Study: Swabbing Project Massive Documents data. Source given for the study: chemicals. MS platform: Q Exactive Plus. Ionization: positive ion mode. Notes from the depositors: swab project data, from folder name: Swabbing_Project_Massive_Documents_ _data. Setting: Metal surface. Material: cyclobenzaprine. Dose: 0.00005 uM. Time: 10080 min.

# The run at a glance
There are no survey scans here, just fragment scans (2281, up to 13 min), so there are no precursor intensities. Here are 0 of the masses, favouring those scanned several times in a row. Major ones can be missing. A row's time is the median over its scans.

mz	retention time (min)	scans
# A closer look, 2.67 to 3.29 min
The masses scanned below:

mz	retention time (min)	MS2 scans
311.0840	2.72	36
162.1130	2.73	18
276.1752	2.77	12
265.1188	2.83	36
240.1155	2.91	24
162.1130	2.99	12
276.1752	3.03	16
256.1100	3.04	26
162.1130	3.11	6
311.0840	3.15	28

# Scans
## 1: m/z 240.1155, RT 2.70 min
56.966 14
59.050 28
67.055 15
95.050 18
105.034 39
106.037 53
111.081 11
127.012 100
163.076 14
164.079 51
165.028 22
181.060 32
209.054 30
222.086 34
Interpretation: Small ions: 67.055 C5H7+, 59.050 C3H7O+.

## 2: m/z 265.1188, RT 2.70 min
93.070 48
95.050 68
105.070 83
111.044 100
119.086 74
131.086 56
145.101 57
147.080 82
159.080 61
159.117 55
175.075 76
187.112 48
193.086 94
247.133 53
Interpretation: Likely Phenylacetylglutamine, NC(=O)CCC(NC(=O)Cc1ccccc1)C(=O)O (C13H16N2O4, [M+H]+). Likely class: Carboxylic acids and derivatives. This scan alone may not settle the call.
Peak formulas, by exact mass: 193.086: C11H13O3+; 175.075: C11H11O2+; 159.117: C12H15+; 159.080: C11H11O+; 147.080: C10H11O+; 145.101: C11H13+; 131.086: C10H11+; 119.086: C9H11+; 111.044: C6H7O2+; 105.070: C8H9+; 95.050: C6H7O+; 93.070: C7H9+ (piece *Cc1ccccc1)
Candidates for C13H16N2O4 [M+H]+, with the chance of each: Phenylacetylglutamine, NC(=O)CCC(NC(=O)Cc1ccccc1)C(=O)O: 0.72; something else: 0.28

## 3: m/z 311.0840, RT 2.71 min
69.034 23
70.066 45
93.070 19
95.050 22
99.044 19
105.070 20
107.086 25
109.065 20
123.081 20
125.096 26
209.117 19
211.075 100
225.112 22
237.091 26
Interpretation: Small ions: 107.086 C8H11+, 105.070 C8H9+, 93.070 C7H9+, 70.066 C4H8N+, 69.034 C4H5O+. Possible markers: 70.066 (proline immonium).

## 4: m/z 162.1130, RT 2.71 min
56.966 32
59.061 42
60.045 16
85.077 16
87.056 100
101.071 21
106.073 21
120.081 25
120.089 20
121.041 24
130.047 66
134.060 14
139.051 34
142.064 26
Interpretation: Ion formula probably C7H16NO3+. Some main peaks are unassigned, so the spectrum may be mixed.

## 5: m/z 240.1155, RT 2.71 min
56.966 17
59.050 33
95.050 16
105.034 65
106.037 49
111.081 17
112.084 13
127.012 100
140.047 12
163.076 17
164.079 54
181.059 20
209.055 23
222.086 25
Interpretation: Small ions: 59.050 C3H7O+.

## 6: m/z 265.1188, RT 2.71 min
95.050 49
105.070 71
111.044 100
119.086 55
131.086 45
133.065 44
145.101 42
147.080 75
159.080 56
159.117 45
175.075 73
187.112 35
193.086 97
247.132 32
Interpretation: Likely Phenylacetylglutamine, NC(=O)CCC(NC(=O)Cc1ccccc1)C(=O)O (C13H16N2O4, [M+H]+). Likely class: Carboxylic acids and derivatives. This scan alone may not settle the call.
Peak formulas, by exact mass: 193.086: C11H13O3+; 175.075: C11H11O2+; 159.117: C12H15+; 159.080: C11H11O+; 147.080: C10H11O+; 145.101: C11H13+; 133.065: C9H9O+; 131.086: C10H11+; 119.086: C9H11+; 111.044: C6H7O2+; 105.070: C8H9+; 95.050: C6H7O+
Candidates for C13H16N2O4 [M+H]+, with the chance of each: Phenylacetylglutamine, NC(=O)CCC(NC(=O)Cc1ccccc1)C(=O)O: 0.72; something else: 0.28

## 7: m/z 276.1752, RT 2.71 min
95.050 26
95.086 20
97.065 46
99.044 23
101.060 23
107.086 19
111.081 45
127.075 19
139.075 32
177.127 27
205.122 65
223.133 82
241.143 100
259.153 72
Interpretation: Ion formula probably C20H22N+. The call may need more than this one scan. Some main peaks are unassigned, so the spectrum may be mixed.

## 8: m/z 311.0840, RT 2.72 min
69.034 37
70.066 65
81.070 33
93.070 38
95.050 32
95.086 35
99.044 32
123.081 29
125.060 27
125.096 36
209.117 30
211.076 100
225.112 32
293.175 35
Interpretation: Small ions: 95.086 C7H11+, 93.070 C7H9+, 81.070 C6H9+, 70.066 C4H8N+, 69.034 C4H5O+. Possible markers: 70.066 (proline immonium).

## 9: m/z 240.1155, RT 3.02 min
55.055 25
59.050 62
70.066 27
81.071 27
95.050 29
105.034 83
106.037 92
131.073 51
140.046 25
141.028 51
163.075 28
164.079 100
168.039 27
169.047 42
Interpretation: Small ions: 95.050 C6H7O+, 81.071 C6H9+, 70.066 C4H8N+, 59.050 C3H7O+, 55.055 C4H7+. Possible markers: 70.066 (proline immonium).

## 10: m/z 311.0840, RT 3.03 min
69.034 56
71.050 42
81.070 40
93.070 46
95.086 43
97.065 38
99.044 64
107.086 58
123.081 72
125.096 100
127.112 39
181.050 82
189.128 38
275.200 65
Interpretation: Small ions: 107.086 C8H11+, 95.086 C7H11+, 93.070 C7H9+, 81.070 C6H9+, 71.050 C4H7O+, 69.034 C4H5O+.

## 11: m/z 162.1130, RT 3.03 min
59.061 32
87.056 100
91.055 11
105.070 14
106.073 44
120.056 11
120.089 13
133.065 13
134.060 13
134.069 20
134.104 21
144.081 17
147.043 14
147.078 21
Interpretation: The ion is C7H16NO3+. Some main peaks are unassigned, so the spectrum may be mixed.

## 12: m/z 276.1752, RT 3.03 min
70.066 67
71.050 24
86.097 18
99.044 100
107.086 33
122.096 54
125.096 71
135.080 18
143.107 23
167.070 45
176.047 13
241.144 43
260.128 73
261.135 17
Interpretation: Ion formula probably C20H22N+. The call may need more than this one scan.

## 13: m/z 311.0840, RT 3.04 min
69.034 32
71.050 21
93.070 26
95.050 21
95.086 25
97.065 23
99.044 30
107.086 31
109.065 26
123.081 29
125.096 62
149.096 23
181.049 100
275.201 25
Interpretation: Small ions: 107.086 C8H11+, 95.086 C7H11+, 93.070 C7H9+, 71.050 C4H7O+, 69.034 C4H5O+.

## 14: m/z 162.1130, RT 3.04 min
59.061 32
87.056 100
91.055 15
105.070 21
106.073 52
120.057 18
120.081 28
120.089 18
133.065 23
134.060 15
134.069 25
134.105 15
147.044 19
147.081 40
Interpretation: The ion is C7H16NO3+. Some main peaks are unassigned, so the spectrum may be mixed.

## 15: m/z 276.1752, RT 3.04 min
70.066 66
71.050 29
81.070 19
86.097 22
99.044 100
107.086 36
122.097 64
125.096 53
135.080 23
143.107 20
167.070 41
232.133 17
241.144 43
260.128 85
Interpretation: Small ions: 86.097 C5H12N+, 81.070 C6H9+, 70.066 C4H8N+. Possible markers: 86.097 (leucine or isoleucine immonium), 70.066 (proline immonium).

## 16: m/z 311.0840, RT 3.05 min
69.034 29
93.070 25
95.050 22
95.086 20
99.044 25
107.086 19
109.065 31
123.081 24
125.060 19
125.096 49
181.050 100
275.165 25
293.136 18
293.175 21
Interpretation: Small ions: 107.086 C8H11+, 95.086 C7H11+, 93.070 C7H9+, 69.034 C4H5O+.

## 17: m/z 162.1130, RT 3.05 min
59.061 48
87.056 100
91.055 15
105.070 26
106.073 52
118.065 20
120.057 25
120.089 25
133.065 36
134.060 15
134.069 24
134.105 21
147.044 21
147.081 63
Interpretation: The ion is C7H16NO3+. Some main peaks are unassigned, so the spectrum may be mixed.

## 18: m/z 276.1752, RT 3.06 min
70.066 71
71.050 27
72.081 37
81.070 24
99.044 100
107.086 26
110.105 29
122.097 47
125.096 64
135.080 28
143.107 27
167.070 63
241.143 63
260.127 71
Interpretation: Small ions: 81.070 C6H9+, 72.081 C4H10N+, 71.050 C4H7O+, 70.066 C4H8N+. Possible markers: 70.066 (proline immonium).

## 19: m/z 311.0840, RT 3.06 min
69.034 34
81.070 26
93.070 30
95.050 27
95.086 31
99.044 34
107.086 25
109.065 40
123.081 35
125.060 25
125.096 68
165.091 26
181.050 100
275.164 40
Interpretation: Small ions: 107.086 C8H11+, 95.086 C7H11+, 93.070 C7H9+, 81.070 C6H9+, 69.034 C4H5O+.

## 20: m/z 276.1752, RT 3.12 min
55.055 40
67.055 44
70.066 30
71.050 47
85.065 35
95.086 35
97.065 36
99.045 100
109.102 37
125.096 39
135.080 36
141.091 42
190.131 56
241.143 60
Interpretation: Ion formula probably C20H22N+. The call may need more than this one scan. Some main peaks are unassigned, so the spectrum may be mixed.

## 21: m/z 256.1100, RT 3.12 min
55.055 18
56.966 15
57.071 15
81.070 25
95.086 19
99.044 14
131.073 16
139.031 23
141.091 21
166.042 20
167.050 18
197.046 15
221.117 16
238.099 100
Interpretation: [M+H]+ of C13H18ClNO2; a weak lead is Radafaxine, CC1NC(C)(C)COC1(O)c1cccc(Cl)c1 or something close to it.
Peak formulas, by exact mass: 238.099: C13H17ClNO+; 167.050: C9H10ClN+•; 166.042: C9H9ClN+; 141.091: C8H13O2+; 139.031: C8H8Cl+; 131.073: C9H9N+•; 99.044: C5H7O2+; 95.086: C7H11+; 81.070: C6H9+; 57.071: C4H9+; 55.055: C4H7+
Candidates for C13H18ClNO2 [M+H]+, with the chance of each: Radafaxine, CC1NC(C)(C)COC1(O)c1cccc(Cl)c1: 0.24; hydroxybupropion, CC(NC(C)(C)CO)C(=O)c1cccc(Cl)c1: 0.06; something else: 0.70

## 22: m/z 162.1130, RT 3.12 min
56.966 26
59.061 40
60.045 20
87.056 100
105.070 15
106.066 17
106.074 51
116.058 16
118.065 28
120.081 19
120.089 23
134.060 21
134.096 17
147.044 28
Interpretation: Ion formula probably C7H16NO3+.

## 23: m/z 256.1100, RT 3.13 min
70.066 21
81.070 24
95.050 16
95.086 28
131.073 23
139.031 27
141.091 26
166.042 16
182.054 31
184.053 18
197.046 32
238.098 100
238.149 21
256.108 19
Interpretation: Tentatively hydroxybupropion, CC(NC(C)(C)CO)C(=O)c1cccc(Cl)c1 (C13H18ClNO2, [M+H]+).
Peak formulas, by exact mass: 256.108: C13H19ClNO2+ (precursor); 238.098: C13H17ClNO+; 184.053: C9H11ClNO+; 166.042: C9H9ClN+; 141.091: C8H13O2+; 139.031: C8H8Cl+; 131.073: C9H9N+•; 95.086: C7H11+; 95.050: C6H7O+; 81.070: C6H9+; 70.066: C4H8N+
Candidates for C13H18ClNO2 [M+H]+, with the chance of each: hydroxybupropion, CC(NC(C)(C)CO)C(=O)c1cccc(Cl)c1: 0.57; Radafaxine, CC1NC(C)(C)COC1(O)c1cccc(Cl)c1: 0.19; something else: 0.24

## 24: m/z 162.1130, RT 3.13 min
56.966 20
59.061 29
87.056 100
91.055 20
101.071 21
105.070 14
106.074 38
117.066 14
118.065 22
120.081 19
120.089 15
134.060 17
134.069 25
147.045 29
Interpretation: Ion formula probably C7H16NO3+. Some main peaks are unassigned, so the spectrum may be mixed.

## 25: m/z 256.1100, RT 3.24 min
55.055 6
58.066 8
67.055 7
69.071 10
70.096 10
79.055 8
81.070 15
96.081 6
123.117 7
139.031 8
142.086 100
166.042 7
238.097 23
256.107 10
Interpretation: C13H19ClNO2+; most likely C13H18ClNO2 as [M+H]+. No structure assigned.
Peak formulas, by exact mass: 166.042: C9H9ClN+; 142.086: C7H12NO2+; 139.031: C8H8Cl+; 123.117: C9H15+; 96.081: C6H10N+; 81.070: C6H9+; 79.055: C6H7+; 69.071: C5H9+; 67.055: C5H7+; 58.066: C3H8N+; 55.055: C4H7+
Candidates for C13H18ClNO2 [M+H]+, with the chance of each: hydroxybupropion, CC(NC(C)(C)CO)C(=O)c1cccc(Cl)c1: 0.14; Radafaxine, CC1NC(C)(C)COC1(O)c1cccc(Cl)c1: 0.13; something else: 0.73

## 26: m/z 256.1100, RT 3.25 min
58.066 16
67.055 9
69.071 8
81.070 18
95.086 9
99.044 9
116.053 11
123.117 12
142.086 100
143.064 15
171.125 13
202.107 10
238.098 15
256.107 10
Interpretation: C13H19ClNO2+; most likely C13H18ClNO2 as [M+H]+. No structure assigned. This scan alone may not settle the call.
Peak formulas, by exact mass: 238.098: C13H17ClNO+; 142.086: C7H12NO2+; 123.117: C9H15+; 99.044: C5H7O2+; 95.086: C7H11+; 81.070: C6H9+; 69.071: C5H9+; 67.055: C5H7+; 58.066: C3H8N+
Candidates for C13H18ClNO2 [M+H]+, with the chance of each: hydroxybupropion, CC(NC(C)(C)CO)C(=O)c1cccc(Cl)c1: 0.10; Radafaxine, CC1NC(C)(C)COC1(O)c1cccc(Cl)c1: 0.09; something else: 0.81

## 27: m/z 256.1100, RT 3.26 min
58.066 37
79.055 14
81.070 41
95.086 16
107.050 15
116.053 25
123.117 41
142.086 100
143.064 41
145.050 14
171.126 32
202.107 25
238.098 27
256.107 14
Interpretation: C13H19ClNO2+; most likely C13H18ClNO2 as [M+H]+. No structure assigned. This scan alone may not settle the call.
Peak formulas, by exact mass: 238.098: C13H17ClNO+; 142.086: C7H12NO2+; 123.117: C9H15+; 107.050: C7H7O+; 95.086: C7H11+; 81.070: C6H9+; 79.055: C6H7+; 58.066: C3H8N+
Candidates for C13H18ClNO2 [M+H]+, with the chance of each: hydroxybupropion, CC(NC(C)(C)CO)C(=O)c1cccc(Cl)c1: 0.10; Radafaxine, CC1NC(C)(C)COC1(O)c1cccc(Cl)c1: 0.09; something else: 0.81

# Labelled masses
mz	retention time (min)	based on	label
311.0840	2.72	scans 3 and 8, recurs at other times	unassigned (perhaps background, or a peak's tail)
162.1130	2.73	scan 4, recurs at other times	tentatively C7H16NO3+ (the spectrum may be mixed) (perhaps background, or a peak's tail)
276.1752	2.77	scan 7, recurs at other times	tentatively C20H22N+ (the spectrum may be mixed) (perhaps background, or a peak's tail)
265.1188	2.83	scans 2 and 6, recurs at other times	likely Phenylacetylglutamine, C13H16N2O4 [M+H]+ (perhaps background, or a peak's tail)
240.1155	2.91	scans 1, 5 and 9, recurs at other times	unassigned (perhaps background, or a peak's tail)
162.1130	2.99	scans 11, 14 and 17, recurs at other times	probably C7H16NO3+ (the spectrum may be mixed) (perhaps background, or a peak's tail)
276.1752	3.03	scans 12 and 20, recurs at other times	tentatively C20H22N+ (perhaps background, or a peak's tail)
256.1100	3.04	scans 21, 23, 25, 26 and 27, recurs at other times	tentatively Radafaxine or an isomer, C13H18ClNO2 [M+H]+ (perhaps background, or a peak's tail)
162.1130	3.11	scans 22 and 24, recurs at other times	tentatively C7H16NO3+ (perhaps background, or a peak's tail)
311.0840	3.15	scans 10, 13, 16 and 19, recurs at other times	unassigned (perhaps background, or a peak's tail)